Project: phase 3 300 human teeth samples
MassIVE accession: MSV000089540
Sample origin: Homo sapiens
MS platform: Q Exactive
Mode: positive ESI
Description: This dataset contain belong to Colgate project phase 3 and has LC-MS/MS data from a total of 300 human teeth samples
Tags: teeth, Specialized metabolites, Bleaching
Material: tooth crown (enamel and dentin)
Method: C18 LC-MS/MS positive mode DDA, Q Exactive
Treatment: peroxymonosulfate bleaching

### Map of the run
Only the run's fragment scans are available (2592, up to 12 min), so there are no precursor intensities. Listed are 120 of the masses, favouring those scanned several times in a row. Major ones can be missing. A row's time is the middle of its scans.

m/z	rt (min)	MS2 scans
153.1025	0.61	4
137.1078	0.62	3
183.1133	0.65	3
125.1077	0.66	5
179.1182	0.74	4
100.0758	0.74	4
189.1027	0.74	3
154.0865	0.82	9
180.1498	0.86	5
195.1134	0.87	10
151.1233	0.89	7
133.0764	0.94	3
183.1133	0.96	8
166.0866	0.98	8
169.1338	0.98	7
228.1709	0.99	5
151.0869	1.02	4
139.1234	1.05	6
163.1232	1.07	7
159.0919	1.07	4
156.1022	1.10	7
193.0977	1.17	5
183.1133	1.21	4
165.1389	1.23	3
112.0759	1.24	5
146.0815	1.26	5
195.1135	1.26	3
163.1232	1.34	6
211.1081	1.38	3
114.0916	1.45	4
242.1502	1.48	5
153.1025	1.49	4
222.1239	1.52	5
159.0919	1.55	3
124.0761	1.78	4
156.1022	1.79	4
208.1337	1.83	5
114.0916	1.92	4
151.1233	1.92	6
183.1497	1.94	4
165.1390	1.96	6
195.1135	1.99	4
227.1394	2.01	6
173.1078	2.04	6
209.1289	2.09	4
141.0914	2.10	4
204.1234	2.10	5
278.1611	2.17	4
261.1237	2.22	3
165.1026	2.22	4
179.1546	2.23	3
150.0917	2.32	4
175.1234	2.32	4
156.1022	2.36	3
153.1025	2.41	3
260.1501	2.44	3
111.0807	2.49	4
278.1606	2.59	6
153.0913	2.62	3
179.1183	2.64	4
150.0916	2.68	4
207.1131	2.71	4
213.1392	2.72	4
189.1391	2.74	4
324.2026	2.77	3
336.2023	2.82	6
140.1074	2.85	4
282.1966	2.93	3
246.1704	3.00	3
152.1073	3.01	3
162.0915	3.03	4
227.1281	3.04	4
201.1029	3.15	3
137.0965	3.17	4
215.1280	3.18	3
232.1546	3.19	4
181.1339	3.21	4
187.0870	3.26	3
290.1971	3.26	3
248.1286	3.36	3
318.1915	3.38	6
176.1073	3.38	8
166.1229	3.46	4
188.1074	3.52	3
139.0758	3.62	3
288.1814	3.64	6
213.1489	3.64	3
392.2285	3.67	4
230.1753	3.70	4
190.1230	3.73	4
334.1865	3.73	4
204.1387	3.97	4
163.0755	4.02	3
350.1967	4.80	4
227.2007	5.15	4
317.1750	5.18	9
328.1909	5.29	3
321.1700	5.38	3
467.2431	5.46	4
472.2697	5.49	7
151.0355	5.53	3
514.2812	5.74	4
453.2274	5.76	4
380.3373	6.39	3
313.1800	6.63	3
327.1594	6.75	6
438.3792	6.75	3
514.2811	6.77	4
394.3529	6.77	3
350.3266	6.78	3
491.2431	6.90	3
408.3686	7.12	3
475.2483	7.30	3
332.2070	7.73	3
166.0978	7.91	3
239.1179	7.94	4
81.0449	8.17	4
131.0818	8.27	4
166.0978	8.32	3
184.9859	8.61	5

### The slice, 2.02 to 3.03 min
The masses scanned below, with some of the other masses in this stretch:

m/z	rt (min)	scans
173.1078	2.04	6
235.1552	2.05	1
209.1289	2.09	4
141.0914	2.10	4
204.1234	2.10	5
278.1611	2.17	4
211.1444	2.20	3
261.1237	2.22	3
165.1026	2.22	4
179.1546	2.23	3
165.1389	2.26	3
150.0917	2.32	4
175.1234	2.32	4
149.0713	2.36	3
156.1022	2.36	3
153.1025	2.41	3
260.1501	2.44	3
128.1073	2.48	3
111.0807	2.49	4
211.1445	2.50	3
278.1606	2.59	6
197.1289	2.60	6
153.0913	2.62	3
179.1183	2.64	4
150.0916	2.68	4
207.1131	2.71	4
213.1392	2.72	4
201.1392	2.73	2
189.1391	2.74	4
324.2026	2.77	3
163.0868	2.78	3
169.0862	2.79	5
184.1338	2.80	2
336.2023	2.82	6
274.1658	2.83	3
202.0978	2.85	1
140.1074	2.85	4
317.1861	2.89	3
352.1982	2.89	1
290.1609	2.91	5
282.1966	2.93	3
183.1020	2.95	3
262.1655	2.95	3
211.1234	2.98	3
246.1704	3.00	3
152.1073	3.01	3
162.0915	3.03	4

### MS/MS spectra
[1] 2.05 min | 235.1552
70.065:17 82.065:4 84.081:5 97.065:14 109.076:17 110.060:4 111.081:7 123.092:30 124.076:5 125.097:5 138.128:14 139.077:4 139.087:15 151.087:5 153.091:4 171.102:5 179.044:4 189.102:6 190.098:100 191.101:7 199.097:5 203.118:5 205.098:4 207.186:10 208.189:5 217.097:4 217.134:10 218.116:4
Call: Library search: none. Tentative formulas, best first: C12H19N4O+ 0.43. Neutral losses: C2H7N to 190.098. Low-mass fragments fit 139.087 C7H11N2O+, 138.128 C9H16N+, 123.092 C7H11N2+, 109.076 C6H9N2+, 84.081 C5H10N+, 70.065 C4H8N+. Possible markers: 70.065 (proline immonium).

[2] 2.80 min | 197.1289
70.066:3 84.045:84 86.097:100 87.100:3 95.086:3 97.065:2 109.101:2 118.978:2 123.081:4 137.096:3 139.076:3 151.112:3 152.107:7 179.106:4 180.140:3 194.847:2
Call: The ion is C10H17N2O2+. Likely class: Carboxylic acids and derivatives.
Peaks:
- 152.107: C9H14NO+ loss of CH3NO
- 123.081: C8H11O+ loss of C2H6N2O
- 86.097: C5H12N+ loss of C5H5NO2
- 84.045: C4H6NO+ loss of C6H11NO
Ranked candidates:
- 0.06 N-(2-hydroxy-3-methylbutyl)-5-oxopyrrolidine-2-carboxamide, CC(C)C(O)CNC(=O)C1CCC(=O)N1 as [M+H-H2O]+
- 0.06 Fasoracetam, O=C1CCC(C(=O)N2CCCCC2)N1 as [M+H]+
- 0.03 N-(3-hydroxypentyl)-5-oxopyrrolidine-2-carboxamide, CCC(O)CCNC(=O)C1CCC(=O)N1 as [M+H-H2O]+
- 0.85 not listed

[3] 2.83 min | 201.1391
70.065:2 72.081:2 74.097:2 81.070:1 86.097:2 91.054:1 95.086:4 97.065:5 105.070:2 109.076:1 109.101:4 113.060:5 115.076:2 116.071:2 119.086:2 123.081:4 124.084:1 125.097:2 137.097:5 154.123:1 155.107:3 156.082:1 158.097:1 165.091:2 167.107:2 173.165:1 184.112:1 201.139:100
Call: Best ion formula, uncertain: C13H17N2+. This scan alone may not settle the call.

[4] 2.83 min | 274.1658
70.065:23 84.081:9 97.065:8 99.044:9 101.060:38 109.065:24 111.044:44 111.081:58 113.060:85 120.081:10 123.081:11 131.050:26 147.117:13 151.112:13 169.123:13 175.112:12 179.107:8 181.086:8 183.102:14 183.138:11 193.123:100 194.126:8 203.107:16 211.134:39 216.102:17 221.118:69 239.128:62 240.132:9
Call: The ion is C13H24NO5+.
Peaks:
- 239.128: C13H19O4+ loss of H2O + NH3
- 221.118: C13H17O3+ loss of 2 H2O + NH3
- 211.134: C12H19O3+ loss of CH5NO2
- 203.107: C13H15O2+
- 193.123: C12H17O2+
- 183.138: C11H19O2+ loss of C2H5NO3
- 183.102: C10H15O3+ loss of C3H9NO2
- 181.086: C10H13O3+
- 179.107: C11H15O2+
- 175.112: C12H15O+
- 169.123: C10H17O2+ loss of C3H7NO3
- 151.112: C10H15O+ loss of C3H9NO4
- 147.117: C11H15+
- 131.050: C9H7O+
- 123.081: C8H11O+ loss of C5H13NO4
- 113.060: C6H9O2+ loss of C7H15NO3
- 111.081: C7H11O+ loss of C6H13NO4
- 111.044: C6H7O2+ loss of C7H17NO3
- 109.065: C7H9O+ loss of C6H15NO4
- 101.060: C5H9O2+ loss of C8H15NO3
- 99.044: C5H7O2+ loss of C8H17NO3
- 97.065: C6H9O+ loss of C7H15NO4

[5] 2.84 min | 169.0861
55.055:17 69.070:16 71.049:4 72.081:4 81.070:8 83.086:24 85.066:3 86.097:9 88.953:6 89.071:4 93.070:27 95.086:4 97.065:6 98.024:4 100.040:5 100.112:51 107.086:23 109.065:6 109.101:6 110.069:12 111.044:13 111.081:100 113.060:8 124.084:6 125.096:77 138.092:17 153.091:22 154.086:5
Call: The ion is C9H13O3+.
Peaks:
- 125.096: C8H13O+ loss of CO2
- 113.060: C6H9O2+ loss of C3H4O
- 111.081: C7H11O+ loss of C2H2O2
- 111.044: C6H7O2+ loss of C3H6O
- 109.065: C7H9O+ loss of C2H4O2
- 107.086: C8H11+ loss of CH2O3
- 97.065: C6H9O+ loss of C3H4O2
- 93.070: C7H9+ loss of C2H4O3
- 83.086: C6H11+ loss of C3H2O3
- 81.070: C6H9+ loss of C3H4O3
- 69.070: C5H9+ loss of C4H4O3
- 55.055: C4H7+ loss of C5H6O3

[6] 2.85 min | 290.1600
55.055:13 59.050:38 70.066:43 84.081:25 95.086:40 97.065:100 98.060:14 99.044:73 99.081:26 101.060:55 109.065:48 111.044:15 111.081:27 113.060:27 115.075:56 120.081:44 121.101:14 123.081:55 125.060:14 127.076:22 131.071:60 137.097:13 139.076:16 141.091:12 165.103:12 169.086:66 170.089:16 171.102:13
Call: The ion is C13H24NO6+.
Peaks:
- 171.102: C9H15O3+ loss of C4H9NO3
- 169.086: C9H13O3+ loss of C4H11NO3
- 141.091: C8H13O2+ loss of C5H11NO4
- 139.076: C8H11O2+ loss of C5H13NO4
- 137.097: C9H13O+ loss of C4H11NO5
- 131.071: C6H11O3+ loss of C7H13NO3
- 127.076: C7H11O2+ loss of C6H13NO4
- 125.060: C7H9O2+ loss of C6H15NO4
- 123.081: C8H11O+ loss of C5H13NO5
- 121.101: C9H13+ loss of C4H11NO6
- 115.075: C6H11O2+ loss of C7H13NO4
- 113.060: C6H9O2+ loss of C7H15NO4
- 111.081: C7H11O+ loss of C6H13NO5
- 111.044: C6H7O2+ loss of C7H17NO4
- 109.065: C7H9O+ loss of C6H15NO5
- 101.060: C5H9O2+ loss of C8H15NO4
- 99.081: C6H11O+ loss of C7H13NO5
- 99.044: C5H7O2+ loss of C8H17NO4
- 97.065: C6H9O+ loss of C7H15NO5
- 95.086: C7H11+ loss of C6H13NO6
- 59.050: C3H7O+
- 55.055: C4H7+

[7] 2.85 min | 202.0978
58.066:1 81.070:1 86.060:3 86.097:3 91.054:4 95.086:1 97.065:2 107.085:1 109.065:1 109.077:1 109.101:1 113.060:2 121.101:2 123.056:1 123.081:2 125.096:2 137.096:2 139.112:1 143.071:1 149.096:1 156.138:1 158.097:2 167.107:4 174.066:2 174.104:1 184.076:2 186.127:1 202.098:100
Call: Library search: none. No formula scored well. Neutral losses: CO to 174.104, C2H4 to 174.066. Low-mass fragments fit 167.107 C10H15O2+, 158.097 C11H12N+, 149.096 C10H13O+, 139.112 C9H15O+, 137.096 C9H13O+, 125.096 C8H13O+, 123.081 C8H11O+, 123.056 C6H7N2O+, 121.101 C9H13+, 109.101 C8H13+, 109.077 C6H9N2+, 109.065 C7H9O+, 107.085 C8H11+, 97.065 C6H9O+, 95.086 C7H11+, 91.054 C7H7+, 86.097 C5H12N+, 86.060 C4H8NO+, 81.070 C6H9+, 58.066 C3H8N+. Possible markers: 91.054 (benzyl or tropylium).

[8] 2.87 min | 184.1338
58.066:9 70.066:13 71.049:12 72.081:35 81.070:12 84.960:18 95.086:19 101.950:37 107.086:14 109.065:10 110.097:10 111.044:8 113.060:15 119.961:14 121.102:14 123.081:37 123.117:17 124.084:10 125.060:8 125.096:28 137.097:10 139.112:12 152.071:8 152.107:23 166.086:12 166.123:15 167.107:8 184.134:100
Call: The ion is C10H18NO2+.
Peaks:
- 184.134: C10H18NO2+ (precursor)
- 167.107: C10H15O2+ loss of NH3
- 166.123: C10H16NO+ loss of H2O
- 152.107: C9H14NO+ loss of CH4O
- 139.112: C9H15O+ loss of CH3NO
- 137.097: C9H13O+ loss of CH5NO
- 125.096: C8H13O+ loss of C2H5NO
- 125.060: C7H9O2+ loss of C3H9N
- 123.117: C9H15+ loss of CH3NO2
- 123.081: C8H11O+ loss of C2H7NO
- 121.102: C9H13+ loss of CH5NO2
- 113.060: C6H9O2+ loss of C4H9N
- 111.044: C6H7O2+ loss of C4H11N
- 110.097: C7H12N+ loss of C3H6O2
- 109.065: C7H9O+ loss of C3H9NO
- 107.086: C8H11+ loss of C2H7NO2
- 95.086: C7H11+ loss of C3H7NO2
- 81.070: C6H9+ loss of C4H9NO2
- 72.081: C4H10N+ loss of C6H8O2
- 71.049: C4H7O+ loss of C6H11NO
- 70.066: C4H8N+ loss of C6H10O2
- 58.066: C3H8N+ loss of C7H10O2

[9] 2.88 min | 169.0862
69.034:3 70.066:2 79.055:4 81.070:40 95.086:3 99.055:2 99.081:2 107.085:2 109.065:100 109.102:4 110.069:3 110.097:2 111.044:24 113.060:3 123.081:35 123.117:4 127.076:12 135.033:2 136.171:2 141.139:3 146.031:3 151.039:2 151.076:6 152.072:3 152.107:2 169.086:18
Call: The ion is C9H13O3+.
Peaks:
- 169.086: C9H13O3+ (precursor)
- 151.076: C9H11O2+ loss of H2O
- 127.076: C7H11O2+ loss of C2H2O
- 123.081: C8H11O+ loss of CH2O2
- 111.044: C6H7O2+ loss of C3H6O
- 109.065: C7H9O+ loss of C2H4O2
- 81.070: C6H9+ loss of C3H4O3
- 79.055: C6H7+ loss of C3H6O3

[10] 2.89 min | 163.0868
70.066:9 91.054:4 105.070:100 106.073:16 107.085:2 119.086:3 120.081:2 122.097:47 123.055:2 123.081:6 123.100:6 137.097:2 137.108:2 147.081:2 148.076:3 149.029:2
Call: The ion is C9H11N2O+.
Peaks:
- 123.081: C8H11O+ loss of CN2
- 105.070: C8H9+ loss of CH2N2O
- 91.054: C7H7+ loss of C2H4N2O
- 70.066: C4H8N+ loss of C5H3NO

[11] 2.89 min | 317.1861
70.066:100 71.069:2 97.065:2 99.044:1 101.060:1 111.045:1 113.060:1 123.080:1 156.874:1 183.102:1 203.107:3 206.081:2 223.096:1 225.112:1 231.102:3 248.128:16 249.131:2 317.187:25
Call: C18H25N2O3+; most likely C18H24N2O3 as [M+H]+. No structure assigned.
Peaks:
- 317.187: C18H25N2O3+ (precursor)
- 248.128: C14H18NO3+ loss of C4H7N
- 70.066: C4H8N+

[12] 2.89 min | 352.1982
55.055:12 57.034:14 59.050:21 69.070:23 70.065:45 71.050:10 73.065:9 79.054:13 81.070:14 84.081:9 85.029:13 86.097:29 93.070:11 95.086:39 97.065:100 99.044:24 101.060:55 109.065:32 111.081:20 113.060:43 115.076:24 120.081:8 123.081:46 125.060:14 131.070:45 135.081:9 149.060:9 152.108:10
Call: The ion is C15H30NO8+.
Peaks:
- 152.108: C9H14NO+
- 149.060: C9H9O2+
- 135.081: C9H11O+
- 131.070: C6H11O3+
- 125.060: C7H9O2+
- 123.081: C8H11O+
- 115.076: C6H11O2+
- 113.060: C6H9O2+
- 111.081: C7H11O+
- 109.065: C7H9O+
- 101.060: C5H9O2+
- 99.044: C5H7O2+
- 97.065: C6H9O+
- 95.086: C7H11+
- 93.070: C7H9+
- 85.029: C4H5O2+
- 81.070: C6H9+
- 79.054: C6H7+
- 73.065: C4H9O+
- 71.050: C4H7O+
- 69.070: C5H9+
- 59.050: C3H7O+
- 57.034: C3H5O+
- 55.055: C4H7+

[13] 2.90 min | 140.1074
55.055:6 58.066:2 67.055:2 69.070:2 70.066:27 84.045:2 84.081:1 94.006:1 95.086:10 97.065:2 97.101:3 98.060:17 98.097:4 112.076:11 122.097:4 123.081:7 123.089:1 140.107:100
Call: The ion is C8H14NO+.
Peaks:
- 140.107: C8H14NO+ (precursor)
- 123.081: C8H11O+ loss of NH3
- 122.097: C8H12N+ loss of H2O
- 112.076: C6H10NO+ loss of C2H4
- 98.097: C6H12N+ loss of C2H2O
- 98.060: C5H8NO+ loss of C3H6
- 97.101: C7H13+ loss of HNCO
- 97.065: C6H9O+ loss of C2H5N
- 95.086: C7H11+ loss of CH3NO
- 84.081: C5H10N+ loss of C3H4O
- 84.045: C4H6NO+ loss of C4H8
- 70.066: C4H8N+ loss of C4H6O
- 69.070: C5H9+ loss of C3H5NO
- 67.055: C5H7+ loss of C3H7NO
- 58.066: C3H8N+ loss of C5H6O
- 55.055: C4H7+ loss of C4H7NO

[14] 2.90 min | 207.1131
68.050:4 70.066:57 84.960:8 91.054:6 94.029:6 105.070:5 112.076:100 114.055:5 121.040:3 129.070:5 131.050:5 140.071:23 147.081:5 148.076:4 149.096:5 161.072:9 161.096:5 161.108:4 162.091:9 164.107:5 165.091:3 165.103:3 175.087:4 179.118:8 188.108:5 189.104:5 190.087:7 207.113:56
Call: C11H15N2O2+; most likely C11H14N2O2 as [M+H]+. No structure assigned.
Peaks:
- 207.113: C11H15N2O2+ (precursor)
- 190.087: C11H12NO2+ loss of NH3
- 189.104: C11H13N2O+ loss of H2O
- 179.118: C10H15N2O+ loss of CO
- 175.087: C10H11N2O+ loss of CH4O
- 164.107: C10H14NO+ loss of HNCO
- 162.091: C10H12NO+ loss of CH3NO
- 161.072: C9H9N2O+ loss of C2H6O
- 149.096: C10H13O+ loss of CH2N2O
- 148.076: C9H10NO+ loss of C2H5NO
- 147.081: C10H11O+ loss of CH4N2O
- 140.071: C7H10NO2+ loss of C4H5N
- 131.050: C9H7O+ loss of C2H8N2O
- 129.070: C10H9+ loss of CH6N2O2
- 114.055: C5H8NO2+ loss of C6H7N
- 112.076: C6H10NO+ loss of C5H5NO
- 105.070: C8H9+ loss of C3H6N2O2
- 94.029: C5H4NO+ loss of C6H11NO
- 91.054: C7H7+ loss of C4H8N2O2
- 70.066: C4H8N+ loss of C7H7NO2

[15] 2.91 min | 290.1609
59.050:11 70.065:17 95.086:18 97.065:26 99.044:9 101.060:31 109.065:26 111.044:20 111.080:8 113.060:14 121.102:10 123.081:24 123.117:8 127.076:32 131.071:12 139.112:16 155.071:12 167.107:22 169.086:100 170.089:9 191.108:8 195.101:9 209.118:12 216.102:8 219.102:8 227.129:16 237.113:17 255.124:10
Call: C13H24NO6+; most likely C13H20O6 as [M+NH4]+. No structure assigned.
Peaks:
- 255.124: C13H19O5+ loss of H2O + NH3
- 237.113: C13H17O4+ loss of 2 H2O + NH3
- 227.129: C12H19O4+ loss of CH5NO2
- 219.102: C13H15O3+
- 209.118: C12H17O3+
- 195.101: C11H15O3+
- 191.108: C12H15O2+
- 169.086: C9H13O3+ loss of C4H11NO3
- 167.107: C10H15O2+ loss of C3H9NO4
- 155.071: C8H11O3+ loss of C5H13NO3
- 139.112: C9H15O+ loss of C4H9NO5
- 131.071: C6H11O3+ loss of C7H13NO3
- 127.076: C7H11O2+ loss of C6H13NO4
- 123.117: C9H15+ loss of C4H9NO6
- 123.081: C8H11O+ loss of C5H13NO5
- 121.102: C9H13+ loss of C4H11NO6
- 113.060: C6H9O2+ loss of C7H15NO4
- 111.080: C7H11O+ loss of C6H13NO5
- 111.044: C6H7O2+ loss of C7H17NO4
- 109.065: C7H9O+ loss of C6H15NO5
- 101.060: C5H9O2+ loss of C8H15NO4
- 99.044: C5H7O2+ loss of C8H17NO4
- 97.065: C6H9O+ loss of C7H15NO5
- 95.086: C7H11+ loss of C6H13NO6
- 59.050: C3H7O+

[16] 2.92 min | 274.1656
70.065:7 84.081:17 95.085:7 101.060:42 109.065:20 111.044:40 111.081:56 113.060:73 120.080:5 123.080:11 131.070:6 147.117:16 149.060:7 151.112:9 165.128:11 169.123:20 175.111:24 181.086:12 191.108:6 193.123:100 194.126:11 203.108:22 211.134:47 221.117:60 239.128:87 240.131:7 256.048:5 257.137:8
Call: C13H24NO5+; most likely C13H20O5 as [M+NH4]+. No structure assigned.
Peaks:
- 239.128: C13H19O4+ loss of H2O + NH3
- 221.117: C13H17O3+ loss of 2 H2O + NH3
- 211.134: C12H19O3+ loss of CH5NO2
- 203.108: C13H15O2+
- 193.123: C12H17O2+
- 191.108: C12H15O2+
- 181.086: C10H13O3+
- 175.111: C12H15O+
- 169.123: C10H17O2+ loss of C3H7NO3
- 165.128: C11H17O+ loss of C2H7NO4
- 151.112: C10H15O+ loss of C3H9NO4
- 149.060: C9H9O2+
- 147.117: C11H15+
- 131.070: C6H11O3+ loss of C7H13NO2
- 123.080: C8H11O+ loss of C5H13NO4
- 113.060: C6H9O2+ loss of C7H15NO3
- 111.081: C7H11O+ loss of C6H13NO4
- 111.044: C6H7O2+ loss of C7H17NO3
- 109.065: C7H9O+ loss of C6H15NO4
- 101.060: C5H9O2+ loss of C8H15NO3
- 95.085: C7H11+ loss of C6H13NO5
Ranked candidates for C13H20O5 [M+NH4]+:
- 0.37 CC1CC(C)(C2OC(=O)C(C)C(O)C2C)OC1=O
- 0.08 CC(=O)C1(C)CC2(O)CC(C)(C(C)=O)OC2(C)O1
- 0.55 not listed

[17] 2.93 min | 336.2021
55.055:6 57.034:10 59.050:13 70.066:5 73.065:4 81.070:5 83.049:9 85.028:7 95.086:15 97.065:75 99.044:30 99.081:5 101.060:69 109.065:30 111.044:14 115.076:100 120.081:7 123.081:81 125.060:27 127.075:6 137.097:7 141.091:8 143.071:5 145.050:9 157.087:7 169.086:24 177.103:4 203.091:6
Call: The ion is C15H30NO7+.
Peaks:
- 169.086: C9H13O3+
- 157.087: C8H13O3+ loss of C7H17NO4
- 145.050: C6H9O4+ loss of C9H21NO3
- 143.071: C7H11O3+ loss of C8H19NO4
- 141.091: C8H13O2+ loss of C7H17NO5
- 137.097: C9H13O+
- 127.075: C7H11O2+
- 125.060: C7H9O2+
- 123.081: C8H11O+
- 115.076: C6H11O2+
- 111.044: C6H7O2+
- 109.065: C7H9O+
- 101.060: C5H9O2+
- 99.081: C6H11O+
- 99.044: C5H7O2+
- 97.065: C6H9O+
- 95.086: C7H11+
- 85.028: C4H5O2+
- 83.049: C5H7O+
- 81.070: C6H9+
- 73.065: C4H9O+
- 59.050: C3H7O+
- 57.034: C3H5O+
- 55.055: C4H7+

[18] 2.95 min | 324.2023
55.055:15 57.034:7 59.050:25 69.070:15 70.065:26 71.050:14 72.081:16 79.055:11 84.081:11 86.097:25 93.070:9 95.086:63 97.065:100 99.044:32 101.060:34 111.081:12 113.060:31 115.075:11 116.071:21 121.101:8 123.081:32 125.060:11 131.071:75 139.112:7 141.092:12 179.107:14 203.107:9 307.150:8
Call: The ion is C14H30NO7+.
Peaks:
- 179.107: C11H15O2+
- 141.092: C8H13O2+
- 139.112: C9H15O+
- 131.071: C6H11O3+ loss of C8H19NO4
- 125.060: C7H9O2+
- 123.081: C8H11O+
- 121.101: C9H13+
- 115.075: C6H11O2+
- 113.060: C6H9O2+
- 111.081: C7H11O+
- 101.060: C5H9O2+
- 99.044: C5H7O2+
- 97.065: C6H9O+
- 95.086: C7H11+
- 93.070: C7H9+
- 79.055: C6H7+
- 71.050: C4H7O+
- 69.070: C5H9+
- 59.050: C3H7O+
- 57.034: C3H5O+
- 55.055: C4H7+

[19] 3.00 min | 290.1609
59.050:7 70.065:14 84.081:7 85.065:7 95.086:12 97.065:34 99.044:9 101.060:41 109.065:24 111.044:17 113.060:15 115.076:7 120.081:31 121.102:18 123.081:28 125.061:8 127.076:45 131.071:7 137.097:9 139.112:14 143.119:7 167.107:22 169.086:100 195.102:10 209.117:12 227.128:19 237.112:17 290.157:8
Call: The ion is C13H24NO6+.
Peaks:
- 290.157: C13H24NO6+ (precursor)
- 237.112: C13H17O4+ loss of 2 H2O + NH3
- 227.128: C12H19O4+ loss of CH5NO2
- 209.117: C12H17O3+
- 195.102: C11H15O3+
- 169.086: C9H13O3+ loss of C4H11NO3
- 167.107: C10H15O2+ loss of C3H9NO4
- 139.112: C9H15O+ loss of C4H9NO5
- 137.097: C9H13O+ loss of C4H11NO5
- 131.071: C6H11O3+ loss of C7H13NO3
- 127.076: C7H11O2+ loss of C6H13NO4
- 125.061: C7H9O2+ loss of C6H15NO4
- 123.081: C8H11O+ loss of C5H13NO5
- 121.102: C9H13+ loss of C4H11NO6
- 115.076: C6H11O2+ loss of C7H13NO4
- 113.060: C6H9O2+ loss of C7H15NO4
- 111.044: C6H7O2+ loss of C7H17NO4
- 109.065: C7H9O+ loss of C6H15NO5
- 101.060: C5H9O2+ loss of C8H15NO4
- 99.044: C5H7O2+ loss of C8H17NO4
- 97.065: C6H9O+ loss of C7H15NO5
- 95.086: C7H11+ loss of C6H13NO6
- 85.065: C5H9O+
- 59.050: C3H7O+

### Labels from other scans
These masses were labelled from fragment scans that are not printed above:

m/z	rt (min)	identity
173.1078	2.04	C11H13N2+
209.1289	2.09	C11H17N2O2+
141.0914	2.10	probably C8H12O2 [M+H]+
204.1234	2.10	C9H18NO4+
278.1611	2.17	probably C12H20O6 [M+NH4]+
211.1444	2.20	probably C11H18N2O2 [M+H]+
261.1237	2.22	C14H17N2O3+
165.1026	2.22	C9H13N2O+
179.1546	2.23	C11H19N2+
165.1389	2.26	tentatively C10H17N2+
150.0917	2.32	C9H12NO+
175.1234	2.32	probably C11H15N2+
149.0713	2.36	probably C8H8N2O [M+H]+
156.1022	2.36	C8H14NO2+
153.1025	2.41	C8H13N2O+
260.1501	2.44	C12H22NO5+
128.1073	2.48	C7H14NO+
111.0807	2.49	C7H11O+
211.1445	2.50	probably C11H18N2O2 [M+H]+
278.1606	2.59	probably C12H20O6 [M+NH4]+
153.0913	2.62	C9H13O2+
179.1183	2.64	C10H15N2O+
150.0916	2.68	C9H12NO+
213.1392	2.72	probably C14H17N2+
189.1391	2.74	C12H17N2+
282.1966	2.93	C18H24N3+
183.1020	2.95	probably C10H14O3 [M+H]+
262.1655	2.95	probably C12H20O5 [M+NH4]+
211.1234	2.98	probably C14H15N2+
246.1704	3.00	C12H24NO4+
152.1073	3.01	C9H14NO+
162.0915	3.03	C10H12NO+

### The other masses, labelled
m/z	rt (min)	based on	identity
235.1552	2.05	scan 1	not assigned
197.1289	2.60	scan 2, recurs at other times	C10H17N2O2+ (perhaps background, or a peak's tail)
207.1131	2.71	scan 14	probably C11H14N2O2 [M+H]+
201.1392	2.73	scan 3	tentatively C13H17N2+
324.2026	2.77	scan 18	C14H30NO7+
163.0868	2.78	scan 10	C9H11N2O+
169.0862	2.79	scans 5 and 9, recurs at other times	C9H13O3+ (perhaps background, or a peak's tail)
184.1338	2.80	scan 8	C10H18NO2+
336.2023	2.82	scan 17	C15H30NO7+
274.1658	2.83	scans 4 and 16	probably C13H20O5 [M+NH4]+
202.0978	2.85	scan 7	not assigned
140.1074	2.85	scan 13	C8H14NO+
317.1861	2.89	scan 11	probably C18H24N2O3 [M+H]+
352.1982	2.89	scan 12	C15H30NO8+
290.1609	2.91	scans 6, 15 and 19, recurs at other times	probably C13H20O6 [M+NH4]+ (perhaps background, or a peak's tail)